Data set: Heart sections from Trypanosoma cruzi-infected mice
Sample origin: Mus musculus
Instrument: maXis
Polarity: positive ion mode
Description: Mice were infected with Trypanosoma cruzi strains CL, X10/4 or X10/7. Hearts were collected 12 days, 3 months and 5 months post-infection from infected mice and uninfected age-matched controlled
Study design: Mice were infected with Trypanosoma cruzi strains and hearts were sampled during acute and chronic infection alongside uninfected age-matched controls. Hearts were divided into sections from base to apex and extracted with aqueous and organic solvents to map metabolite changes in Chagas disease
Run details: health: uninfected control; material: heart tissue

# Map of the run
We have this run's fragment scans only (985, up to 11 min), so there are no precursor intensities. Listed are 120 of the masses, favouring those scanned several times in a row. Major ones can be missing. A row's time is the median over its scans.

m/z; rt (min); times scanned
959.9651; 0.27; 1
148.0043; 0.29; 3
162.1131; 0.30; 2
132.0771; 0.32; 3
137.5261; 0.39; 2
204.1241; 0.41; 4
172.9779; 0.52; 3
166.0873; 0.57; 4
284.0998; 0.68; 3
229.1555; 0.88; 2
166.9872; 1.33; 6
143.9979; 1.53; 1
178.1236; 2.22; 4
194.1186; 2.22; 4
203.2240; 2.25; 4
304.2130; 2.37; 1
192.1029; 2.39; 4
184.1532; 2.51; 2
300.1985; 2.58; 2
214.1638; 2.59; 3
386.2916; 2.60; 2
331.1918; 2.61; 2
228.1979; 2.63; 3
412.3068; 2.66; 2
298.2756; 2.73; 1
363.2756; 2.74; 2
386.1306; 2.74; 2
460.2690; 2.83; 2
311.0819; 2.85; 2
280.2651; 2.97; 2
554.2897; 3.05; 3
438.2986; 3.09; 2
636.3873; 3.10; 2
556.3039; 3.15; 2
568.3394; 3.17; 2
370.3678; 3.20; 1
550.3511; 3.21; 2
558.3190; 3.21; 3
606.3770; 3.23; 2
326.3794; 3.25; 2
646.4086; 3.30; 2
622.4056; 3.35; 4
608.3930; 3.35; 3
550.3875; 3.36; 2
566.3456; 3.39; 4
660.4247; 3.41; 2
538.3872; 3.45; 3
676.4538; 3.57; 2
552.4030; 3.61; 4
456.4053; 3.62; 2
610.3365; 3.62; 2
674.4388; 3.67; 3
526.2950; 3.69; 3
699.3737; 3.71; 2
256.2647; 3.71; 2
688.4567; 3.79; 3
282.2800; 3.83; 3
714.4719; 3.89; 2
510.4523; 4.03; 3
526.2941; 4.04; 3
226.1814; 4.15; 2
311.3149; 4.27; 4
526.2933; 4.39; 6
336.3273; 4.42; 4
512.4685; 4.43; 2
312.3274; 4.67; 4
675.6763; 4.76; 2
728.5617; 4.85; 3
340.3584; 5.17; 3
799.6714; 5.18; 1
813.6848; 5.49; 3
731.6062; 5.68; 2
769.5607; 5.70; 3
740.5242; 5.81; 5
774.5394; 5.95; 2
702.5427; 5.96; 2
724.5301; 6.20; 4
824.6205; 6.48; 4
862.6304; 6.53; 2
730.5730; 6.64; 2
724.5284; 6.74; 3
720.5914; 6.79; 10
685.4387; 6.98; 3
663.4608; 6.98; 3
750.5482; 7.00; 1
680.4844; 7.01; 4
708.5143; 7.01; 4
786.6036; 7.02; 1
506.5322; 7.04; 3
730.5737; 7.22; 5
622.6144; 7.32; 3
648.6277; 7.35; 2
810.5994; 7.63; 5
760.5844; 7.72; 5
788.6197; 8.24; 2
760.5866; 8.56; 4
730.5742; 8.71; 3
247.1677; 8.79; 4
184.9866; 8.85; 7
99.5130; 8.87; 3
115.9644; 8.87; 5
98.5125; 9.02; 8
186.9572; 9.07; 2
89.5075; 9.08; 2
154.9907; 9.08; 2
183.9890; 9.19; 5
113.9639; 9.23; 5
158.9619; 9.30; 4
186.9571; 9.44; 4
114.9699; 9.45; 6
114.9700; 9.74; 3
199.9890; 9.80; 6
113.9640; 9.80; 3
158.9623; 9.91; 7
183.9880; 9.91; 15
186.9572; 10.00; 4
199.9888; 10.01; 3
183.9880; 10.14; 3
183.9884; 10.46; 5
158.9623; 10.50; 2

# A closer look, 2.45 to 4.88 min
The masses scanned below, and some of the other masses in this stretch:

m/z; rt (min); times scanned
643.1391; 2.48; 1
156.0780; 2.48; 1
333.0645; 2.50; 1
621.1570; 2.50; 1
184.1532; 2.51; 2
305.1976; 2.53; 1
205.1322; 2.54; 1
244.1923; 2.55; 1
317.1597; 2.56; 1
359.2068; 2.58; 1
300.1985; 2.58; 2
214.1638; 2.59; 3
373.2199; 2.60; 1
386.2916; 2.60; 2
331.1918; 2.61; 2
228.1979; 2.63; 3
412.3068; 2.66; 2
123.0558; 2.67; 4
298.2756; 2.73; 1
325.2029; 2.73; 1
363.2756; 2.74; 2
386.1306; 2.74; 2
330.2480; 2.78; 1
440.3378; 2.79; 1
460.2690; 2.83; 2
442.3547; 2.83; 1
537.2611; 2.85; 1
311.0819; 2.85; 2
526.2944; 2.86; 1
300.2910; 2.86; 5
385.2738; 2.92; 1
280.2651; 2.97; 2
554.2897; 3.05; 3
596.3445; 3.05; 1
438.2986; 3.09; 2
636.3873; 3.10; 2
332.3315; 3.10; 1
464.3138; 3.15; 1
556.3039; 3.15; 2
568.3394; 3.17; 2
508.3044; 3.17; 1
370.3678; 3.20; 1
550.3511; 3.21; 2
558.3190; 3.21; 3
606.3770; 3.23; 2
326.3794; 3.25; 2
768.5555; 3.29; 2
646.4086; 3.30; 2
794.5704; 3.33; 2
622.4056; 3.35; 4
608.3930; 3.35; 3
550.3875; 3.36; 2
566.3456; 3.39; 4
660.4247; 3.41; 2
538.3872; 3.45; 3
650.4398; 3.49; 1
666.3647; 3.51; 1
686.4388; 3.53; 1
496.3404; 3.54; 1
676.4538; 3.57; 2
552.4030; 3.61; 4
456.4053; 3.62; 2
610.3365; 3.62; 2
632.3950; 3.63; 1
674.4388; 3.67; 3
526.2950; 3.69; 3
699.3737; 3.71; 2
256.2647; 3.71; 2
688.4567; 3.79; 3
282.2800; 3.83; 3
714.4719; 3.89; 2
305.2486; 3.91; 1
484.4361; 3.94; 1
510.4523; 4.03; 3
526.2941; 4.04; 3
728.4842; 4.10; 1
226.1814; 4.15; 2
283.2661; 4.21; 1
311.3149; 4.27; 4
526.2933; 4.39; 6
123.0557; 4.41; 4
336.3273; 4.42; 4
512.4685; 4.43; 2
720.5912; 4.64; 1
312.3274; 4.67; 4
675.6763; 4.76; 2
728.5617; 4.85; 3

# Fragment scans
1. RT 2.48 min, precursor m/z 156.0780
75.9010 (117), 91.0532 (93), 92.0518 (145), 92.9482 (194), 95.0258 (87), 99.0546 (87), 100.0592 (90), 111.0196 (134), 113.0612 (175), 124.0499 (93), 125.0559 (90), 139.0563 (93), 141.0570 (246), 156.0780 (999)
Composition C6H10N3O2+; not identified further. A better scan would help confirm this.

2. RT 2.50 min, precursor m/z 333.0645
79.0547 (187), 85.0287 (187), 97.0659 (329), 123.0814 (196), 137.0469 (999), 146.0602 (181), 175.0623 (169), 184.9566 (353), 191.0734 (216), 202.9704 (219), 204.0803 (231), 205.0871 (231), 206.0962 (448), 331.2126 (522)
Tentatively Sulfadimethoxine, COc1cc(NS(=O)(=O)c2ccc(N)cc2)nc(OC)n1 or a related isomer (C12H14N4O4S, [M+Na]+). This ion alone may not settle the call.
Annotated peaks:
146.0602 = C9H8NO+
137.0469 = C5H5N4O+
123.0814 = C8H11O+
97.0659 = C6H9O+
85.0287 = C4H5O2+
79.0547 = C6H7+

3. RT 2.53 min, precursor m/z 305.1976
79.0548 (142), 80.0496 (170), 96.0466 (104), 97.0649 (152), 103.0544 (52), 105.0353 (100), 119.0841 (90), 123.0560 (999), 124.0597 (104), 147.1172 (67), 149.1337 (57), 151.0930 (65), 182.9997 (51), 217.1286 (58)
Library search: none. Candidate ion formulas, none certain: C16H25N4O2+ 0.09. Low-mass fragments fit 149.1337 C11H17+, 79.0548 C6H7+.

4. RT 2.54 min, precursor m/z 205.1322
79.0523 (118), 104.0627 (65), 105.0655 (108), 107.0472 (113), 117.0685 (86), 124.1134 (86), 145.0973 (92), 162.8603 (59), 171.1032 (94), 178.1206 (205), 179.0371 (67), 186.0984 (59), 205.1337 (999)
Tentative composition C12H17N2O+. A better scan would help confirm this.

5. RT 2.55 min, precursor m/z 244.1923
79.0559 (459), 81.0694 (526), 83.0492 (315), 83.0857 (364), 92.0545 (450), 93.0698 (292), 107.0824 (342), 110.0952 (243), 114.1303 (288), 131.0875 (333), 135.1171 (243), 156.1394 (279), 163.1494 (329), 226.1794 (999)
Tentative composition C13H26NO3+.
Annotated peaks:
226.1794 = C13H24NO2+ (H2O lost)
163.1494 = C12H19+
156.1394 = C9H18NO+ (C4H8O2 lost)
135.1171 = C10H15+
131.0875 = C10H11+
110.0952 = C7H12N+
93.0698 = C7H9+
83.0857 = C6H11+
83.0492 = C5H7O+
81.0694 = C6H9+
79.0559 = C6H7+

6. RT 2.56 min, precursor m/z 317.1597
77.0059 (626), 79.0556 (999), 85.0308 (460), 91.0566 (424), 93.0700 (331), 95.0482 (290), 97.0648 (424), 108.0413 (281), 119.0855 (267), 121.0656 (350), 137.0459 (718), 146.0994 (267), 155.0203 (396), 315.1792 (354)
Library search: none. Formula: undetermined. Low-mass fragments fit 79.0556 C6H7+.

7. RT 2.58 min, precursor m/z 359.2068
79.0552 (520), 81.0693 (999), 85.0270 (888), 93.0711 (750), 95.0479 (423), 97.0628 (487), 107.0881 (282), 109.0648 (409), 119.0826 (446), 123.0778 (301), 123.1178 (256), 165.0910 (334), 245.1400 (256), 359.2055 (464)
Tentative composition C18H31O7+.
Annotated peaks:
359.2055 = C18H31O7+ precursor
245.1400 = C12H21O5+
165.0910 = C10H13O2+
123.1178 = C9H15+
109.0648 = C7H9O+
95.0479 = C6H7O+
93.0711 = C7H9+
85.0270 = C4H5O2+
81.0693 = C6H9+
79.0552 = C6H7+

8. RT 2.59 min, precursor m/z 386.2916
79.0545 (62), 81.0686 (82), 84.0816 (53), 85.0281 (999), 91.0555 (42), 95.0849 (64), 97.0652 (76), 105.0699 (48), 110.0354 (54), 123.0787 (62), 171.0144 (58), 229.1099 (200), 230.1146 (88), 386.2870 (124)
[M+H]+ of CAR 14:1;O, C21H39NO5 (rule-based lipid annotation).
Annotated peaks:
386.2870 = C21H40NO5+ precursor
229.1099 = C11H17O5+
105.0699 = C8H9+
97.0652 = C6H9O+
95.0849 = C7H11+
91.0555 = C7H7+
85.0281 = C4H5O2+
84.0816 = C5H10N+
81.0686 = C6H9+
79.0545 = C6H7+

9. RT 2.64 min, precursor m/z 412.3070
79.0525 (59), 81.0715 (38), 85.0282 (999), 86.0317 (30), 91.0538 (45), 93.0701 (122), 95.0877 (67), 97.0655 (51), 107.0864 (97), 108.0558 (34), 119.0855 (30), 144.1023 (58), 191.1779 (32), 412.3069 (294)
CAR 16:2;O, C23H41NO5, [M+H]+; acylcarnitine by its class-specific fragments.
Annotated peaks:
412.3069 = C23H42NO5+ precursor
144.1023 = C7H14NO2+
107.0864 = C8H11+
97.0655 = C6H9O+
93.0701 = C7H9+
91.0538 = C7H7+
85.0282 = C4H5O2+
79.0525 = C6H7+

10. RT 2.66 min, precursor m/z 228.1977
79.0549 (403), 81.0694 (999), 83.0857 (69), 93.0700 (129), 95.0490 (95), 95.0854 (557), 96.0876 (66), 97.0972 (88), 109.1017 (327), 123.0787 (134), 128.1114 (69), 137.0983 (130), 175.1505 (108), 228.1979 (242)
Composition C13H26NO2+; not identified further.
Annotated peaks:
228.1979 = C13H26NO2+ precursor
175.1505 = C13H19+ (2 H2O + NH3 lost)
123.0787 = C8H11O+
109.1017 = C8H13+
95.0854 = C7H11+
95.0490 = C6H7O+
93.0700 = C7H9+
83.0857 = C6H11+
81.0694 = C6H9+
79.0549 = C6H7+

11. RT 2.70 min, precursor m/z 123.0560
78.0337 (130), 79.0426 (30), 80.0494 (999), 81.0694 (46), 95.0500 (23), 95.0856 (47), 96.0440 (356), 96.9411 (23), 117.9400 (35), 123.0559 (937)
Neutral formula C6H6N2O ([M+H]+); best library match Nicotinamide, SMILES c1ccc(C(N)=O)cn1. Ambiguous: Isonicotinamide (NC(=O)c1ccncc1) fits too. Compound class: Pyridines and derivatives.
Annotated peaks:
123.0559 = C6H7N2O+ precursor
96.0440 = C5H6NO+ (HCN lost)
80.0494 = C5H6N+ (HNCO lost)
78.0337 = C5H4N+ (CH3NO lost)

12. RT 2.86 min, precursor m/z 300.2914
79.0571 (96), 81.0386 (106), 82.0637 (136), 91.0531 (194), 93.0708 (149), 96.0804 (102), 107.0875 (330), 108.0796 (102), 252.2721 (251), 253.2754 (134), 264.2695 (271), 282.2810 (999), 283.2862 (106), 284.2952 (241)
Composition C18H38NO2+; not identified further.
Annotated peaks:
282.2810 = C18H36NO+ (H2O lost)
264.2695 = C18H34N+ (2 H2O lost)
108.0796 = C7H10N+
107.0875 = C8H11+
96.0804 = C6H10N+
93.0708 = C7H9+
91.0531 = C7H7+
82.0637 = C5H8N+

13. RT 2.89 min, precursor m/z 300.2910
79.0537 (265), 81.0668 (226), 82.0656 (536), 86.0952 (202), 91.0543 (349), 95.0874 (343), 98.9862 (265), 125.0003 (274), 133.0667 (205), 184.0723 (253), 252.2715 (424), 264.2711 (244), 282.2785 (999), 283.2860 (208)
Composition C18H38NO2+; not identified further.
Annotated peaks:
282.2785 = C18H36NO+ (H2O lost)
264.2711 = C18H34N+ (2 H2O lost)
252.2715 = C17H34N+ (CH4O2 lost)
95.0874 = C7H11+
91.0543 = C7H7+
86.0952 = C5H12N+
82.0656 = C5H8N+
79.0537 = C6H7+

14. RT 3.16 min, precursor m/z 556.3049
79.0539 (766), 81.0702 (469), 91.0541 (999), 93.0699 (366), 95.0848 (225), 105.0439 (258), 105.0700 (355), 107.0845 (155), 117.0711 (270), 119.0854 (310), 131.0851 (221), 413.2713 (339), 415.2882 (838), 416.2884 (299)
Composition C28H47NO8P+; not identified further. Class: Glycerophospholipids.
Annotated peaks:
416.2884 = C22H43NO4P+
415.2882 = C26H39O4+
131.0851 = C10H11+
119.0854 = C9H11+
117.0711 = C9H9+
107.0845 = C8H11+
105.0700 = C8H9+
95.0848 = C7H11+
93.0699 = C7H9+
91.0541 = C7H7+
81.0702 = C6H9+
79.0539 = C6H7+

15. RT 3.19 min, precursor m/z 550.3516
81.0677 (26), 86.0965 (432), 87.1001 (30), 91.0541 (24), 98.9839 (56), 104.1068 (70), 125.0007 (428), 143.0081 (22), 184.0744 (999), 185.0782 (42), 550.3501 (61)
Composition C27H53NO8P+; not identified further. Class: Glycerophospholipids.
Annotated peaks:
550.3501 = C27H53NO8P+ precursor
104.1068 = C5H14NO+
98.9839 = H4O4P+
86.0965 = C5H12N+

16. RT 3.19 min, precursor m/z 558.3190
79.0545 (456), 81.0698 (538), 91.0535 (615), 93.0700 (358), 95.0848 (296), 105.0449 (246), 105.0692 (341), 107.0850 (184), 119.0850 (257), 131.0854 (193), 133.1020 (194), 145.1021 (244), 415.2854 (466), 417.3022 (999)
Composition C28H49NO8P+; not identified further. Class: Glycerophospholipids.
Annotated peaks:
417.3022 = C26H41O4+
145.1021 = C11H13+
133.1020 = C10H13+
131.0854 = C10H11+
119.0850 = C9H11+
107.0850 = C8H11+
105.0692 = C8H9+
95.0848 = C7H11+
93.0700 = C7H9+
91.0535 = C7H7+
81.0698 = C6H9+
79.0545 = C6H7+

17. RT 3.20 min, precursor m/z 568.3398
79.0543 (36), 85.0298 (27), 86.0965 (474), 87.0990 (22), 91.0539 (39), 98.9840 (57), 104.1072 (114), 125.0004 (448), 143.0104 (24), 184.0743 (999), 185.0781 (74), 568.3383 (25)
[M+H]+ of LPC 22:6, C30H50NO7P (rule-based lipid annotation).
Annotated peaks:
568.3383 = C30H51NO7P+ precursor
104.1072 = C5H14NO+
98.9840 = H4O4P+
86.0965 = C5H12N+

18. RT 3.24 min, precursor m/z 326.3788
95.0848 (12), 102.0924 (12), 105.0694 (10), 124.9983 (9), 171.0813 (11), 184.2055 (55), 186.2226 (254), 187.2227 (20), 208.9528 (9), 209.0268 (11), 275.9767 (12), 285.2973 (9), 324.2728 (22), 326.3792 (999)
[M]+ of C22H48N: Didecyl-dimethylammonium, CCCCCCCCCC[N+](C)(C)CCCCCCCCCC, or an isomer much like it. Class: Organonitrogen compounds.
Annotated peaks:
326.3792 = C22H48N+ precursor
186.2226 = C12H28N+
184.2055 = C12H26N+
Ranked candidates for C22H48N [M]+:
43% Didecyl-dimethylammonium, CCCCCCCCCC[N+](C)(C)CCCCCCCCCC
57% other

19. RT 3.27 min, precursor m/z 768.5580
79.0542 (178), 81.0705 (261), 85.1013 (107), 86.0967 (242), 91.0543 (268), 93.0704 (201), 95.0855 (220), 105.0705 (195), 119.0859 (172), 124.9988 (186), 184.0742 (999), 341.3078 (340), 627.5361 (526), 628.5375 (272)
Composition C43H79NO8P+; not identified further. Class: Glycerophospholipids.
Annotated peaks:
627.5361 = C41H71O4+
341.3078 = C21H41O3+
119.0859 = C9H11+
105.0705 = C8H9+
95.0855 = C7H11+
93.0704 = C7H9+
91.0543 = C7H7+
86.0967 = C5H12N+
85.1013 = C6H13+
81.0705 = C6H9+
79.0542 = C6H7+

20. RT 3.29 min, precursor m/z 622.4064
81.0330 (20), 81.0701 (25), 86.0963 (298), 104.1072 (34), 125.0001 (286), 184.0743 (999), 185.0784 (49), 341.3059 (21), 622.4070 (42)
Likely formula C31H61NO9P ([M]+, ion C31H61NO9P+). Class: Glycerophospholipids.
Annotated peaks:
622.4070 = C31H61NO9P+ precursor
86.0963 = C5H12N+

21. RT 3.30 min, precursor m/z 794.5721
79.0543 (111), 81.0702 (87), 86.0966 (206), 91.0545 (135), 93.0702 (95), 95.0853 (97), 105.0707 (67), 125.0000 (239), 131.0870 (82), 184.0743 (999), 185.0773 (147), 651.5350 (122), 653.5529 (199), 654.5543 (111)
Composition C45H81NO8P+; not identified further. Class: Glycerophospholipids.
Annotated peaks:
653.5529 = C43H73O4+
131.0870 = C10H11+
105.0707 = C8H9+
95.0853 = C7H11+
93.0702 = C7H9+
91.0545 = C7H7+
86.0966 = C5H12N+
81.0702 = C6H9+
79.0543 = C6H7+

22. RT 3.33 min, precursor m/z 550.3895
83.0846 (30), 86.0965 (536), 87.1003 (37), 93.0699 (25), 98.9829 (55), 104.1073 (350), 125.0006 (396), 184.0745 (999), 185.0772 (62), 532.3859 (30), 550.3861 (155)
Composition C28H57NO7P+; not identified further. Class: Glycerophospholipids.
Annotated peaks:
104.1073 = C5H14NO+
98.9829 = H4O4P+
86.0965 = C5H12N+

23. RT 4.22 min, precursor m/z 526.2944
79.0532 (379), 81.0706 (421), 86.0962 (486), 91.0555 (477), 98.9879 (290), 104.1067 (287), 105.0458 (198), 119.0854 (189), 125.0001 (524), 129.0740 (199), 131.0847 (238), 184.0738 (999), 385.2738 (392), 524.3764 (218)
Tentative composition C27H45NO7P+.
Annotated peaks:
385.2738 = C25H37O3+
131.0847 = C10H11+
119.0854 = C9H11+
104.1067 = C5H14NO+
91.0555 = C7H7+
86.0962 = C5H12N+
81.0706 = C6H9+
79.0532 = C6H7+

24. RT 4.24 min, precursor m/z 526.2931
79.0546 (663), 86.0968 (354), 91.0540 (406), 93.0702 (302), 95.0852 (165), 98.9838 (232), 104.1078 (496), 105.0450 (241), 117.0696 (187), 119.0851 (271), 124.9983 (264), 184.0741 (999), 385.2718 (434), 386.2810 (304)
Composition C27H45NO7P+; not identified further. Class: Glycerophospholipids. A better scan would help confirm this.
Annotated peaks:
386.2810 = C21H41NO3P+
119.0851 = C9H11+
117.0696 = C9H9+
104.1078 = C5H14NO+
98.9838 = H4O4P+
95.0852 = C7H11+
93.0702 = C7H9+
91.0540 = C7H7+
86.0968 = C5H12N+
79.0546 = C6H7+

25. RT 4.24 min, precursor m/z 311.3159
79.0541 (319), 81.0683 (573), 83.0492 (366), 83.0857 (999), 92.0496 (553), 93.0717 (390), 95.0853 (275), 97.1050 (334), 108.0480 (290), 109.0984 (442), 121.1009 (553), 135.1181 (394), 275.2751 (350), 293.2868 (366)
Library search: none. Formula: undetermined. Low-mass fragments fit 93.0717 C7H9+, 83.0857 C6H11+.

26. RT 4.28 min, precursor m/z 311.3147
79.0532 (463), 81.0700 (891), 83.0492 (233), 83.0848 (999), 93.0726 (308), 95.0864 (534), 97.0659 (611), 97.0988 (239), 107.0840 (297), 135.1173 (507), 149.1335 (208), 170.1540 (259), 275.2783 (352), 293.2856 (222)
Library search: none. Formula: undetermined. Low-mass fragments fit 95.0864 C7H11+, 83.0848 C6H11+.

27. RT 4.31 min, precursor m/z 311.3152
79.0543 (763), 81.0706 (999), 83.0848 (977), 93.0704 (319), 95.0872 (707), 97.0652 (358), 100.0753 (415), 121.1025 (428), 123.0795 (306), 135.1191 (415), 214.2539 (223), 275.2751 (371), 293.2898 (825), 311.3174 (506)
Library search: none. Formula: undetermined. Low-mass fragments fit 95.0872 C7H11+, 83.0848 C6H11+, 81.0706 C6H9+.

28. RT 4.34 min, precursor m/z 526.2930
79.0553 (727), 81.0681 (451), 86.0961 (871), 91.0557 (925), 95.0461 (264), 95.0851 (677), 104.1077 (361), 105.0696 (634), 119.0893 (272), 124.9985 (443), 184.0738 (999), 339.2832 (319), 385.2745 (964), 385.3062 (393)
Tentative composition C27H45NO7P+.
Annotated peaks:
385.2745 = C25H37O3+
105.0696 = C8H9+
104.1077 = C5H14NO+
95.0851 = C7H11+
91.0557 = C7H7+
86.0961 = C5H12N+
79.0553 = C6H7+

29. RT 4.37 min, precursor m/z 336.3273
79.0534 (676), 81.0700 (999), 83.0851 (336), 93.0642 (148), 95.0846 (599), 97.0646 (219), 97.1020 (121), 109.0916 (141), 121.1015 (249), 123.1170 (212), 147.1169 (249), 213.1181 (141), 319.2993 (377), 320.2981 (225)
Composition C22H42NO+; not identified further. A better scan would help confirm this.
Annotated peaks:
320.2981 = C21H38NO+ (CH4 lost)
319.2993 = C22H39O+ (NH3 lost)
147.1169 = C11H15+
123.1170 = C9H15+
121.1015 = C9H13+
97.1020 = C7H13+
97.0646 = C6H9O+
95.0846 = C7H11+
83.0851 = C6H11+
81.0700 = C6H9+
79.0534 = C6H7+

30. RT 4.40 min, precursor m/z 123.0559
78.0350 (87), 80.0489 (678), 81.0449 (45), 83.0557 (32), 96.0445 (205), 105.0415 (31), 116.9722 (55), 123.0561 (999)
Likely Nicotinamide, NC(=O)c1cccnc1 (C6H6N2O, [M+H]+). Class: Pyridines and derivatives. A better scan would help confirm this.
Annotated peaks:
123.0561 = C6H7N2O+ precursor
96.0445 = C5H6NO+ (HCN lost)
81.0449 = C4H5N2+ (C2H2O lost)
80.0489 = C5H6N+ (HNCO lost)
78.0350 = C5H4N+ (CH3NO lost)
Ranked candidates for C6H6N2O [M+H]+:
79% Nicotinamide, NC(=O)c1cccnc1
21% other

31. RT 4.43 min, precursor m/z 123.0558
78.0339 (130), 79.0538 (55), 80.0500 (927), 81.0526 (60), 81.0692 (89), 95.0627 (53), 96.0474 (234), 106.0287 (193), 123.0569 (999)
Likely Nicotinamide, NC(=O)c1cccnc1 (C6H6N2O, [M+H]+). Class: Pyridines and derivatives.
Annotated peaks:
123.0569 = C6H7N2O+ precursor
106.0287 = C6H4NO+ (NH3 lost)
80.0500 = C5H6N+ (HNCO lost)
78.0339 = C5H4N+ (CH3NO lost)
Ranked candidates for C6H6N2O [M+H]+:
89% Nicotinamide, NC(=O)c1cccnc1
11% other

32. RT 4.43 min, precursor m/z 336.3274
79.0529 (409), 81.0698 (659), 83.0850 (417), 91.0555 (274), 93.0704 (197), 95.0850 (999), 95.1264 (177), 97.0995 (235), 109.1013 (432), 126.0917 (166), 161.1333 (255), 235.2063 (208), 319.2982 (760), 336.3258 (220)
Tentative composition C22H42NO+.
Annotated peaks:
336.3258 = C22H42NO+ precursor
319.2982 = C22H39O+ (NH3 lost)
235.2063 = C16H27O+
161.1333 = C12H17+
126.0917 = C7H12NO+
109.1013 = C8H13+
97.0995 = C7H13+
95.0850 = C7H11+
93.0704 = C7H9+
91.0555 = C7H7+
83.0850 = C6H11+
81.0698 = C6H9+
79.0529 = C6H7+

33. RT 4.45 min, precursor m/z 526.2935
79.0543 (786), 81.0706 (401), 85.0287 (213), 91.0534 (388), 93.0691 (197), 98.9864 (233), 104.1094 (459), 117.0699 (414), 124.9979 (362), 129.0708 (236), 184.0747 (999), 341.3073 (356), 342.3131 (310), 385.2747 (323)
Composition C27H45NO7P+; not identified further. Class: Glycerophospholipids. A better scan would help confirm this.
Annotated peaks:
385.2747 = C25H37O3+
341.3073 = C21H41O3+
129.0708 = C10H9+
117.0699 = C9H9+
93.0691 = C7H9+
91.0534 = C7H7+
85.0287 = C4H5O2+
81.0706 = C6H9+
79.0543 = C6H7+

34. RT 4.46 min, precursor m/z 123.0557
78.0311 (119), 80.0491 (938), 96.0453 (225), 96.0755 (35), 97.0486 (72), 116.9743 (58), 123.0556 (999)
Likely Nicotinamide, NC(=O)c1cccnc1 (C6H6N2O, [M+H]+). Class: Pyridines and derivatives.
Annotated peaks:
123.0556 = C6H7N2O+ precursor
96.0453 = C5H6NO+ (HCN lost)
80.0491 = C5H6N+ (HNCO lost)
Ranked candidates for C6H6N2O [M+H]+:
89% Nicotinamide, NC(=O)c1cccnc1
11% other

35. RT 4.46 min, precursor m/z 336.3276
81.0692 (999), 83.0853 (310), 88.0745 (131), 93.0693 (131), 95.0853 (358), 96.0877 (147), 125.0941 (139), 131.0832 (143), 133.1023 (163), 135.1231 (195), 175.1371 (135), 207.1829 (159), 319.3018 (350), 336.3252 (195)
Tentative composition C22H42NO+.
Annotated peaks:
336.3252 = C22H42NO+ precursor
319.3018 = C22H39O+ (NH3 lost)
133.1023 = C10H13+
95.0853 = C7H11+
93.0693 = C7H9+
88.0745 = C4H10NO+
83.0853 = C6H11+
81.0692 = C6H9+

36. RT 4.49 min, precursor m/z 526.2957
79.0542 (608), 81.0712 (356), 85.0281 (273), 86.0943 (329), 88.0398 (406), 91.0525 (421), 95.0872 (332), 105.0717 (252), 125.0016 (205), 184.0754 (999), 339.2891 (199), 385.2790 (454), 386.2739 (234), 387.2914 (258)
Composition C27H45NO7P+; not identified further. Class: Glycerophospholipids. A better scan would help confirm this.
Annotated peaks:
387.2914 = C25H39O3+
339.2891 = C21H39O3+
105.0717 = C8H9+
95.0872 = C7H11+
91.0525 = C7H7+
88.0398 = C3H6NO2+
85.0281 = C4H5O2+
81.0712 = C6H9+
79.0542 = C6H7+

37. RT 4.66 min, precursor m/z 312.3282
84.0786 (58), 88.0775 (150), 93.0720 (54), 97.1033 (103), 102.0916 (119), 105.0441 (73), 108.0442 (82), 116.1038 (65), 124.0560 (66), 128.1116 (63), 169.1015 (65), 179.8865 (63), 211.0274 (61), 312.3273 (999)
Composition C20H42NO+; not identified further. A better scan would help confirm this.

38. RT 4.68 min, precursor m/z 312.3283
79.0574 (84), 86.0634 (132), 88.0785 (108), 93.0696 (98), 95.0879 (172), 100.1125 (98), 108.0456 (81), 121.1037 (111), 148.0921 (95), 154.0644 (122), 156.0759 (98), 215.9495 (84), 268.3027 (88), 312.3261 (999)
Composition C20H42NO+; not identified further. A better scan would help confirm this.

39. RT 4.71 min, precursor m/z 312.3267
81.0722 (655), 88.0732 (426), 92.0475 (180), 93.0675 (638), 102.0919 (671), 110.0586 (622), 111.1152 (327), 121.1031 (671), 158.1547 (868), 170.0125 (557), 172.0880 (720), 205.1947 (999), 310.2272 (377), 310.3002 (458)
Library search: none. Formula: undetermined. Low-mass fragments fit 111.1152 C8H15+.

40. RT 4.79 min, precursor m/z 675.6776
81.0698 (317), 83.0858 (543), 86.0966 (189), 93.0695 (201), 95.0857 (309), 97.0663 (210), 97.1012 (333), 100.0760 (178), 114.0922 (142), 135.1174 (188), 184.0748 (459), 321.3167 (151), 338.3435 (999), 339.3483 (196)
The ion at 338.3435 would be the monomer if this is a proton-bound dimer. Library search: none. Candidate ion formulas, none certain: C44H87N2O2+ 0.23. Low-mass fragments fit 97.1012 C7H13+, 86.0966 C5H12N+, 83.0858 C6H11+.

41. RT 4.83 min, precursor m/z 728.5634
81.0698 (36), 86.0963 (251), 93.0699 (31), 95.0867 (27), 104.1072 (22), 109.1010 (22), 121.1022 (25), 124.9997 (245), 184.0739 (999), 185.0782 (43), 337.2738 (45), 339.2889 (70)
Tentative composition C41H79NO7P+.
Annotated peaks:
339.2889 = C21H39O3+
337.2738 = C21H37O3+
86.0963 = C5H12N+

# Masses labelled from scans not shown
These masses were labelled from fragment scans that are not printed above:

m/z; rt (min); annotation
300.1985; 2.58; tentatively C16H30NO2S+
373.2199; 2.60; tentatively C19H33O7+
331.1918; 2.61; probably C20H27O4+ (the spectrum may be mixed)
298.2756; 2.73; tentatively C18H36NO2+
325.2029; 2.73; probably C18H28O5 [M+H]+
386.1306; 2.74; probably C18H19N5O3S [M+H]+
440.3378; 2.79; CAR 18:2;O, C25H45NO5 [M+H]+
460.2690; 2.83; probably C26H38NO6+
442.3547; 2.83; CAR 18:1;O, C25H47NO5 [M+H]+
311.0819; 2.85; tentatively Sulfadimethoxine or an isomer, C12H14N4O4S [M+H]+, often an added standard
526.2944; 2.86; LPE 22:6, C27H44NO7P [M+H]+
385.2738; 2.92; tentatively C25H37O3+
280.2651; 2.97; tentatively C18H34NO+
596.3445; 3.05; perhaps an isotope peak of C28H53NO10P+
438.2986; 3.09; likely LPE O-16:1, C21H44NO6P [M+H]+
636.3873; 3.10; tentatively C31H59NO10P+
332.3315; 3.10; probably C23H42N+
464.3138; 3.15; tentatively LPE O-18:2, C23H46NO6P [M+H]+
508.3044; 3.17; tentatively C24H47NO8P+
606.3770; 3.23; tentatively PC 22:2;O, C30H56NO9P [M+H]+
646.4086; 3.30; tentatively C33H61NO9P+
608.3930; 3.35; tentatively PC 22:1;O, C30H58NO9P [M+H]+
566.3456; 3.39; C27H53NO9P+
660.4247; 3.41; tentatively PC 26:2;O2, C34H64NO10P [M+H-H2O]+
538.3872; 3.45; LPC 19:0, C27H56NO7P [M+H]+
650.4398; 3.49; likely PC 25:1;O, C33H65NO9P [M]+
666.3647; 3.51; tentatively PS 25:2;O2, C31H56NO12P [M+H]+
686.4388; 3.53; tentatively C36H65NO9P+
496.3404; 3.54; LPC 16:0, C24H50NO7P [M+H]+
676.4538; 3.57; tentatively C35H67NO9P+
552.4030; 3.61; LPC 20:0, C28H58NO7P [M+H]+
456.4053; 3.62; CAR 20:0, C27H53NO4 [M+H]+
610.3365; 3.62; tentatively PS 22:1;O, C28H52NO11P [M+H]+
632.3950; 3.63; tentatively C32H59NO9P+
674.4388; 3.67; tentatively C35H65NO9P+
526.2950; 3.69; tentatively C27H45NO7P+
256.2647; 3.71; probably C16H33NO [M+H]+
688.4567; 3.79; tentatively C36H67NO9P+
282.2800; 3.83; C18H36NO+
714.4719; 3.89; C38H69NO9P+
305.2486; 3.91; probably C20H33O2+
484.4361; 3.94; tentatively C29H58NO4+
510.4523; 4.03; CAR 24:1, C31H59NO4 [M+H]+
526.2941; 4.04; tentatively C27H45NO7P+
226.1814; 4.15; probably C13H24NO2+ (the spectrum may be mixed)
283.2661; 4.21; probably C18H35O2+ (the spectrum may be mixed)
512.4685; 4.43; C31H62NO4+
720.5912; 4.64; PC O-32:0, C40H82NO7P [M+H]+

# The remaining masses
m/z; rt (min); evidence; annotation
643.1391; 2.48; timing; probably [2M+Na]+ of the molecule that gives 333.0645 (tentatively Sulfadimethoxine or an isomer), often an added standard
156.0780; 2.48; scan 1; probably C6H10N3O2+
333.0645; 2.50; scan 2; tentatively Sulfadimethoxine or an isomer, C12H14N4O4S [M+Na]+, often an added standard
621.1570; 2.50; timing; probably [2M+H]+ of the molecule that gives 333.0645 (tentatively Sulfadimethoxine or an isomer), often an added standard
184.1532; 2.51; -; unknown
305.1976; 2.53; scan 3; unknown
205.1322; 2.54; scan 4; tentatively C12H17N2O+
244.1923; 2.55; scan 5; tentatively C13H26NO3+
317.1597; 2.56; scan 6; unknown
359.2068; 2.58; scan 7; tentatively C18H31O7+
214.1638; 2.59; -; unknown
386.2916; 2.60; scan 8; CAR 14:1;O, C21H39NO5 [M+H]+
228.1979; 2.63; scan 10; C13H26NO2+
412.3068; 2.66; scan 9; CAR 16:2;O, C23H41NO5 [M+H]+
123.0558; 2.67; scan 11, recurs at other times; putatively Nicotinamide or an isomer, C6H6N2O [M+H]+ (perhaps background, or a peak's tail)
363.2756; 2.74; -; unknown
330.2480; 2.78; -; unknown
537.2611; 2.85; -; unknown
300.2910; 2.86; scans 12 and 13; C18H38NO2+
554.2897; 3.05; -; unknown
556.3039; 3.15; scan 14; C28H47NO8P+
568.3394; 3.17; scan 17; LPC 22:6, C30H50NO7P [M+H]+
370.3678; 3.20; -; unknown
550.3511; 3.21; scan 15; C27H53NO8P+
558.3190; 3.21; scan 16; C28H49NO8P+
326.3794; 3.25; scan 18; Didecyl-dimethylammonium or an isomer, C22H48N [M]+, usually a lab contaminant
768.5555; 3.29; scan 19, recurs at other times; C43H79NO8P+ (perhaps background, or a peak's tail)
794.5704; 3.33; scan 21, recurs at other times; C45H81NO8P+ (perhaps background, or a peak's tail)
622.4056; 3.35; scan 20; probably C31H61NO9P [M]+
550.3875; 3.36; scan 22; C28H57NO7P+
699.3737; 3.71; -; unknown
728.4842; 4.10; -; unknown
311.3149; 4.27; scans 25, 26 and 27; unknown
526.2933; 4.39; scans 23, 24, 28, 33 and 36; tentatively C27H45NO7P+
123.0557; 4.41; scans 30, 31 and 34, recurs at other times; likely Nicotinamide, C6H6N2O [M+H]+ (perhaps background, or a peak's tail)
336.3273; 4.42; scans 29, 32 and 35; probably C22H42NO+
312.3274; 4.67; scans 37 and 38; probably C20H42NO+
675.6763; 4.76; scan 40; unknown
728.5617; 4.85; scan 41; tentatively C41H79NO7P+

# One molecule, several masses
- At 2.50 min, 3 masses probably come from one molecule, tentatively Sulfadimethoxine or an isomer (C12H14N4O4S), often an added standard: 333.0645 [M+Na]+, 621.1570 [2M+H]+ and 643.1391 [2M+Na]+.